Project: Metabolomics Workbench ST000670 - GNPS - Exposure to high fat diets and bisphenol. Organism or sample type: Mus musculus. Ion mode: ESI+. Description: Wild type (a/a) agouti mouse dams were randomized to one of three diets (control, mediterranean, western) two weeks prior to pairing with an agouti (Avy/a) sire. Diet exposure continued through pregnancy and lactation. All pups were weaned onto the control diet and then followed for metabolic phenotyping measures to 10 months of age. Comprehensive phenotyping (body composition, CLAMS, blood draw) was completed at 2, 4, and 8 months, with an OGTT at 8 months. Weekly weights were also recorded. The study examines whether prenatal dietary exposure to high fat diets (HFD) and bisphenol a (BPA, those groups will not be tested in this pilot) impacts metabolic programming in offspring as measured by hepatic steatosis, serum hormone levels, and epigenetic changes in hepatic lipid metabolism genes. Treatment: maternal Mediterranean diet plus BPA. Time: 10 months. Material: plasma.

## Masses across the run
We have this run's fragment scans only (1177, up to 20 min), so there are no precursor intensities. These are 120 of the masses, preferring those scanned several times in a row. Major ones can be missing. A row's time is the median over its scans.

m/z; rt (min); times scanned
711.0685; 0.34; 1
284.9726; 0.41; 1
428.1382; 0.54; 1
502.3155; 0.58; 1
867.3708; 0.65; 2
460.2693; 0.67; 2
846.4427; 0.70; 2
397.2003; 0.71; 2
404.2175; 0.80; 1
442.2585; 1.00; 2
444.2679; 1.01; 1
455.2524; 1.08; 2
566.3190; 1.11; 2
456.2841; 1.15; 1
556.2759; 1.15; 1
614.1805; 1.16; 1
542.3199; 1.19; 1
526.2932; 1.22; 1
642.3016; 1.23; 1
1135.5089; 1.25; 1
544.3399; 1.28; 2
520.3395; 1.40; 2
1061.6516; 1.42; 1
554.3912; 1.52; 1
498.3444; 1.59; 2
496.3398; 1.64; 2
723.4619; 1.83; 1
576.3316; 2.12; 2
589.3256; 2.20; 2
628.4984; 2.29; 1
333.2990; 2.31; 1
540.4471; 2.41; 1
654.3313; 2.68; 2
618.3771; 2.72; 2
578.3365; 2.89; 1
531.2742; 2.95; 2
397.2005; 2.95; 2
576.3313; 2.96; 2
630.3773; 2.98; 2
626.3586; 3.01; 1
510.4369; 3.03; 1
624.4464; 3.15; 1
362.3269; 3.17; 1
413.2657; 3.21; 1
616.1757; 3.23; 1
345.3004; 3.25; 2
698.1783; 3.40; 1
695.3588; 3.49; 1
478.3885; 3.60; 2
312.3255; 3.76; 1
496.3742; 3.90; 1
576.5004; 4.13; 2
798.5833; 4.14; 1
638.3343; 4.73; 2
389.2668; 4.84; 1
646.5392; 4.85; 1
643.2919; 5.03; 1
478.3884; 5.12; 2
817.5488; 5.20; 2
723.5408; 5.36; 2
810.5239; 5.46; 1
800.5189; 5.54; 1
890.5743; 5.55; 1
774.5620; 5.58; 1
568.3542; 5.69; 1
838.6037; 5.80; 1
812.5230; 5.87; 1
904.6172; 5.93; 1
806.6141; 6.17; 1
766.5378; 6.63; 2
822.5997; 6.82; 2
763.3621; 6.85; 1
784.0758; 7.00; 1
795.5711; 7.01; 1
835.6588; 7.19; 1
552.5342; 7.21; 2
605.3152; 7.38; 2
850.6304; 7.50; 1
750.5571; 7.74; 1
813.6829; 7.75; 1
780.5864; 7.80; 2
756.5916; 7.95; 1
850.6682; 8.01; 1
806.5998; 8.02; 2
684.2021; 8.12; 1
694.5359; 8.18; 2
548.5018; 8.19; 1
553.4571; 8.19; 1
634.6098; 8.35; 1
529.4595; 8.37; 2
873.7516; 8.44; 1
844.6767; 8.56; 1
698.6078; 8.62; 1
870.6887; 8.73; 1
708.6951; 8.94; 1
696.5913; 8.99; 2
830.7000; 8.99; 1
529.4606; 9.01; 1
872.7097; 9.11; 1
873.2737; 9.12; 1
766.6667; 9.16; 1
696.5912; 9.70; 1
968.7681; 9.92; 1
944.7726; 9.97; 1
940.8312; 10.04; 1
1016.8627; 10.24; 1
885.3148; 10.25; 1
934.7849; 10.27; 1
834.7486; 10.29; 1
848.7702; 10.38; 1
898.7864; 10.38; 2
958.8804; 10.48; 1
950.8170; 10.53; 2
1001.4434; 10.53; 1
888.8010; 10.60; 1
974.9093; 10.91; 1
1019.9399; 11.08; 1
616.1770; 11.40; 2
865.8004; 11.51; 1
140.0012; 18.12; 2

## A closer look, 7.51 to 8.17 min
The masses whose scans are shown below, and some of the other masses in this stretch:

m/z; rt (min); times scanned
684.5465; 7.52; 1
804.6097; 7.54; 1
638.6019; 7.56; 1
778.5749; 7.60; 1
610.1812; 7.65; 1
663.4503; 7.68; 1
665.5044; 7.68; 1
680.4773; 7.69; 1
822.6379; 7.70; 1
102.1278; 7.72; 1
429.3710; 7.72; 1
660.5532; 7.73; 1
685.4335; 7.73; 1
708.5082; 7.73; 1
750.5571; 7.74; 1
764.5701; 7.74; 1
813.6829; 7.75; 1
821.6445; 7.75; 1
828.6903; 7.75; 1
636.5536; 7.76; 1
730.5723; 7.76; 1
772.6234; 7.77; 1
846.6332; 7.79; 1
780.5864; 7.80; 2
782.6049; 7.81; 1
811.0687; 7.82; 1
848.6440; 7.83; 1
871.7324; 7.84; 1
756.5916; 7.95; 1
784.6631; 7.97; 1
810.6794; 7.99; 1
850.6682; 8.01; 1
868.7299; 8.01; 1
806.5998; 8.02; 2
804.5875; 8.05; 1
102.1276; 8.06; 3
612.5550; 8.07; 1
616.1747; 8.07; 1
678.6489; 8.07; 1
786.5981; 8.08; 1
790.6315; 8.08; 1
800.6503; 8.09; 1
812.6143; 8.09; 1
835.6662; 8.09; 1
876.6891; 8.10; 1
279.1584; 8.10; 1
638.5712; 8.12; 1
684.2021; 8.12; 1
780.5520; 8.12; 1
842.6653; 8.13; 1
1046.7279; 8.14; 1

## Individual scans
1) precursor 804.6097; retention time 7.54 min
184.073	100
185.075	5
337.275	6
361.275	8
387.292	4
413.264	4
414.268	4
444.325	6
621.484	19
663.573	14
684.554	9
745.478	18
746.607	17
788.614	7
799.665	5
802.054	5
Best ion formula, uncertain: C44H87NO9P+.
Assigned peaks: 184.073 = C5H15NO4P+; 337.275 = C21H37O3+; 361.275 = C23H37O3+; 444.325 = C24H47NO4P+; 621.484 = C34H70O7P+ (loss of C10H17NO2); 746.607 = C42H85NO7P+ (loss of C2H2O2)

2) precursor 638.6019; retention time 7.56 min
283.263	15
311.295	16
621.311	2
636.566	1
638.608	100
The ion is C40H80NO4+.
Assigned peaks: 283.263 = C18H35O2+; 311.295 = C20H39O2+; 638.608 = C40H80NO4+ precursor

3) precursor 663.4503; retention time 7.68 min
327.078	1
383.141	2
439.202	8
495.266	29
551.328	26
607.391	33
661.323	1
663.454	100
Putatively Tris(2,4-di-tert-butylphenyl)phosphate (C42H63O4P, [M+H]+): CC(C)(C)c1ccc(OP(=O)(Oc2ccc(C(C)(C)C)cc2C(C)(C)C)Oc2ccc(C(C)(C)C)cc2C(C)(C)C)c(C(C)(C)C)c1. (Organic acids and derivatives > Organic phosphoric acids and derivatives).
Assigned peaks: 383.141 = C22H24O4P+; 439.202 = C26H32O4P+; 495.266 = C30H40O4P+ (loss of C12H24); 551.328 = C34H48O4P+ (loss of C8H16); 607.391 = C38H56O4P+ (loss of C4H8); 663.454 = C42H64O4P+ precursor

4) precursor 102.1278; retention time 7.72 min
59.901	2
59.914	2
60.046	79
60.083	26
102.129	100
Best ion formula, uncertain: C6H16N+.

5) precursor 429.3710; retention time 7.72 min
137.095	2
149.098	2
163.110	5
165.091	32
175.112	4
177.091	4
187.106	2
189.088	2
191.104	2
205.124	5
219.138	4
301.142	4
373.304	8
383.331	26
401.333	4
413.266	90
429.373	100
The ion is C29H49O2+. A better scan would help confirm this.

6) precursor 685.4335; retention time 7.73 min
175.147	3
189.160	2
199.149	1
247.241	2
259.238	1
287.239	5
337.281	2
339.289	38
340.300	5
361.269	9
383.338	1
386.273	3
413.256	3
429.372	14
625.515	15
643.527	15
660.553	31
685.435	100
Appears at about the same time as scan 3, and together they fit one molecule, C42H63O4P, as [M+H]+ there and [M+Na]+ here. The ion is then C42H63NaO4P+.

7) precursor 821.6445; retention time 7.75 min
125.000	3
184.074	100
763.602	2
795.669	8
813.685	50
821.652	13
Best ion formula, uncertain: C46H91N2NaO6P+. Class: Sphingolipids.

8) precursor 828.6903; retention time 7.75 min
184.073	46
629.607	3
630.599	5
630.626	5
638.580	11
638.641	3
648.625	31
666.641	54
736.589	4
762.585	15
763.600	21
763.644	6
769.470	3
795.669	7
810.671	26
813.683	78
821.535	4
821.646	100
Mass differences fit C6H10O5 to 666.641, C6H12O6 to 648.625.

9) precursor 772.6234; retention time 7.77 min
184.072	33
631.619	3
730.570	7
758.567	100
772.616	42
Best ion formula, uncertain: C44H87NO7P+. Much of the strong signal is not assigned to this ion.

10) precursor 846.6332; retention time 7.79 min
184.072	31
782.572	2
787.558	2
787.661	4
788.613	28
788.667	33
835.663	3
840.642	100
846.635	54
Best ion formula, uncertain: C48H90NNaO7P+. A better scan would help confirm this. Much of the strong signal is not assigned to this ion.

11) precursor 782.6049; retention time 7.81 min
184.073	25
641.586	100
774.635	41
Best ion formula, uncertain: C45H85NO7P+.
Assigned peaks: 184.073 = C5H15NO4P+; 641.586 = C43H77O3+ (loss of C2H8NO4P)

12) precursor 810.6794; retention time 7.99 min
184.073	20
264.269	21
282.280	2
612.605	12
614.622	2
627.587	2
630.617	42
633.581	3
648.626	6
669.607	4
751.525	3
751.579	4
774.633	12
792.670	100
A weak lead: HexCer 42:2;O2, C48H91NO8, [M+H]+.
Assigned peaks: 264.269 = C18H34N+; 630.617 = C42H80NO2+ (loss of C6H12O6); 648.626 = C42H82NO3+ (loss of C6H10O5); 774.633 = C48H86O7+•; 792.670 = C48H90NO7+ (loss of H2O)

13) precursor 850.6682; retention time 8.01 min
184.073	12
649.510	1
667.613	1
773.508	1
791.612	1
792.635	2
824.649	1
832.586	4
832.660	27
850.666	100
C50H93NO7P+; most likely C50H92NO7P as [M+H]+. No structure assigned.
Assigned peaks: 184.073 = C5H15NO4P+; 832.660 = C50H91NO6P+ (loss of H2O); 850.666 = C50H93NO7P+ precursor

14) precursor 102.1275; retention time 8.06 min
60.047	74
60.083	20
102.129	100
Best ion formula, uncertain: C6H16N+.

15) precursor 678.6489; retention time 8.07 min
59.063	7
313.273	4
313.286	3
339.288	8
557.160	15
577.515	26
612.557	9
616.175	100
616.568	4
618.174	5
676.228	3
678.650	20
Reads as inorganic or metal-containing ion. A better scan would help confirm this.

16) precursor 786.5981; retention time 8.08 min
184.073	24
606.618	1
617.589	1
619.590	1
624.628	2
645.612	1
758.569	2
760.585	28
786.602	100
Fragments are those of a phosphatidylcholine. Mass fits PC 36:2, C44H84NO8P, as [M+H]+.
Assigned peaks: 184.073 = C5H15NO4P+; 606.618 = C40H80NO2+ (loss of C4H5O6P); 624.628 = C40H82NO3+ (loss of C4H3O5P); 758.569 = C42H81NO8P+ (loss of C2H4); 760.585 = C42H83NO8P+ (loss of C2H2); 786.602 = C44H85NO8P+ precursor

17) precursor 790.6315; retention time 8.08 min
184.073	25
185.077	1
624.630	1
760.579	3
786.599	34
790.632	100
Level 3: PC 36:0 | C44H88NO8P | [M+H]+.
Assigned peaks: 184.073 = C5H15NO4P+; 790.632 = C44H89NO8P+ precursor

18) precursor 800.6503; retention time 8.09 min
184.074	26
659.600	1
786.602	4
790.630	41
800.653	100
Lipid: PC O-38:2 (C46H90NO7P, [M+H]+).
Assigned peaks: 184.074 = C5H15NO4P+; 800.653 = C46H91NO7P+ precursor

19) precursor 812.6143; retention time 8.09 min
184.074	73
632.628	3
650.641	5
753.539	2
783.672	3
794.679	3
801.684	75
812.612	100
Elutes with scan 17, and together they fit one molecule, C44H88NO8P, as [M+H]+ there and [M+Na]+ here. From this scan alone: The ion is C46H87NO8P+.

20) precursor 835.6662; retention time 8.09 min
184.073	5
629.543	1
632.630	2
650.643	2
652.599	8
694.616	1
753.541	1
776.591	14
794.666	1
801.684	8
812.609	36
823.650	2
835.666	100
The ion is C47H93N2NaO6P+.

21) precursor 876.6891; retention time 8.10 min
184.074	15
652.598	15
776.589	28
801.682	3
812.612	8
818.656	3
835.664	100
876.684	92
Best ion formula, uncertain: C52H95NO7P+.
Assigned peaks: 184.074 = C5H15NO4P+; 776.589 = C50H81O4P+•; 835.664 = C50H92O7P+ (loss of C2H3N); 876.684 = C52H95NO7P+ precursor

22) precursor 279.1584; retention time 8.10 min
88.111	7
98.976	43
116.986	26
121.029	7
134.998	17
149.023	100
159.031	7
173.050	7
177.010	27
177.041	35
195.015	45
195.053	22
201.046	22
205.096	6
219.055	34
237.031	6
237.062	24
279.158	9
C16H23O4+; most likely C16H22O4 as [M+H]+. No structure assigned. Much of the strong signal is not assigned to this ion.

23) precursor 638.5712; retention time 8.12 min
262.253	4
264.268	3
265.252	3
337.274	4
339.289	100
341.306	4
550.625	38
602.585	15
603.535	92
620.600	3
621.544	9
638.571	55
The fragments point to diacylglycerol: DG 18:1_18:1, C39H72O5, [M+NH4]+.
Assigned peaks: 262.253 = C18H32N+; 339.289 = C21H39O3+; 341.306 = C21H41O3+; 603.535 = C39H71O4+ (loss of H2O + NH3); 621.544 = C39H73O5+ (loss of NH3); 638.571 = C39H76NO5+ precursor

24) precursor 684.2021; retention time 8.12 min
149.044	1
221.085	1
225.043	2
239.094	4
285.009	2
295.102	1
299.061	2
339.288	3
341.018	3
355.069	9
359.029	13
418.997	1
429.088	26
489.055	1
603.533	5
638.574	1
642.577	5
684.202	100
Reads as siloxane background ion.

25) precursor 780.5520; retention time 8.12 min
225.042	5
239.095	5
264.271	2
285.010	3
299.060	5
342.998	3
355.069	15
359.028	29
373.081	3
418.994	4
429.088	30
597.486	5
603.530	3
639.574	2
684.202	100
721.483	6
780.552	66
Reads as siloxane background ion.

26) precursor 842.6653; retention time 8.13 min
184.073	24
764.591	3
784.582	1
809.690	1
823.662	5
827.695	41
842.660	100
Fragments are those of a phosphatidylcholine. Mass fits PC 40:2, C48H92NO8P, as [M+H]+.
Assigned peaks: 184.073 = C5H15NO4P+; 764.591 = C45H83NO6P+; 842.660 = C48H93NO8P+ precursor

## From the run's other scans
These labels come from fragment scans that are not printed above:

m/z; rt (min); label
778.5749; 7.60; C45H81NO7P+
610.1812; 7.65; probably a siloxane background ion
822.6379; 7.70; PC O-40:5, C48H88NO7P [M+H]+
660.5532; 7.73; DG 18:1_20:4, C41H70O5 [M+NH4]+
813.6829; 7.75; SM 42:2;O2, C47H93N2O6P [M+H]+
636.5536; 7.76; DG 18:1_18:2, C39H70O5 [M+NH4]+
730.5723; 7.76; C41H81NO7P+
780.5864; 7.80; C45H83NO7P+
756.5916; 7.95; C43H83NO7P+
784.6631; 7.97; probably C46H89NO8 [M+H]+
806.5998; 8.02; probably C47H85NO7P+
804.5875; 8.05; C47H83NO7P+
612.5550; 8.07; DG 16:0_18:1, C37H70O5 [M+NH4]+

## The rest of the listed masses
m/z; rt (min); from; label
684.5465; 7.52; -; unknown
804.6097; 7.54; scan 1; tentatively C44H87NO9P+
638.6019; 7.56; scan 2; C40H80NO4+
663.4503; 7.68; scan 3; putatively Tris(2,4-di-tert-butylphenyl)phosphate, C42H63O4P [M+H]+, usually a lab contaminant
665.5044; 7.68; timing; probably [M+Na]+ of the molecule that gives 660.5532 (DG 18:1_20:4)
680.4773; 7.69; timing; probably [M+NH4]+ of the molecule that gives 663.4503 (putatively Tris(2,4-di-tert-butylphenyl)phosphate), usually a lab contaminant
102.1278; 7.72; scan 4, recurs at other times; tentatively C6H16N+ (perhaps background, or a peak's tail)
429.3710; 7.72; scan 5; probably C29H49O2+
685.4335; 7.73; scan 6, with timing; probably [M+Na]+ of the molecule that gives 663.4503 (putatively Tris(2,4-di-tert-butylphenyl)phosphate), usually a lab contaminant
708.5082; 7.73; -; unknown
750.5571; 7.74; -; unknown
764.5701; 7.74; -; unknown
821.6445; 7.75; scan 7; tentatively C46H91N2NaO6P+
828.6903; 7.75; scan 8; unknown
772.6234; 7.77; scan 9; tentatively C44H87NO7P+ (the spectrum may be mixed)
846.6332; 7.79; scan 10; tentatively C48H90NNaO7P+ (the spectrum may be mixed)
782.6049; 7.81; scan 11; tentatively C45H85NO7P+
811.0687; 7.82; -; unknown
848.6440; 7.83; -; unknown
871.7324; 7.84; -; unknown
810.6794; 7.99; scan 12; tentatively HexCer 42:2;O2, C48H91NO8 [M+H]+
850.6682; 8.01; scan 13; probably C50H92NO7P [M+H]+
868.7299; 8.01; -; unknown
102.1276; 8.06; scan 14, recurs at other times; tentatively C6H16N+ (perhaps background, or a peak's tail)
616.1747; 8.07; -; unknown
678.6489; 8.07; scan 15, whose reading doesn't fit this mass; unknown
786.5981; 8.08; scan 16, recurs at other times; PC 36:2, C44H84NO8P [M+H]+ (perhaps background, or a peak's tail)
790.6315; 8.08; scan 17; PC 36:0, C44H88NO8P [M+H]+
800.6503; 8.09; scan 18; PC O-38:2, C46H90NO7P [M+H]+
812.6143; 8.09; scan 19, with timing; probably C46H87NO8P+, though it may just be [M+Na]+ of the molecule that gives 790.6315 (PC 36:0)
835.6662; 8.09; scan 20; probably C47H93N2NaO6P+
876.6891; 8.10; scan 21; tentatively C52H95NO7P+
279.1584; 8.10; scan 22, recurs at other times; probably C16H22O4 [M+H]+ (the spectrum may be mixed) (perhaps background, or a peak's tail)
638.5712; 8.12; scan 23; DG 18:1_18:1, C39H72O5 [M+NH4]+
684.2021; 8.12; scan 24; probably a siloxane background ion
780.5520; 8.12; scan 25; probably a siloxane background ion
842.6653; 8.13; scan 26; PC 40:2, C48H92NO8P [M+H]+
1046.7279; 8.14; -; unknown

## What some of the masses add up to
- At 7.68 min, 3 masses probably come from one molecule, putatively Tris(2,4-di-tert-butylphenyl)phosphate (C42H63O4P), usually a lab contaminant: 663.4503 [M+H]+, 685.4335 [M+Na]+ and 680.4773 [M+NH4]+.
- At 7.73 min, 2 masses probably come from one molecule, DG 18:1_20:4 (C41H70O5): 660.5532 [M+NH4]+ and 665.5044 [M+Na]+.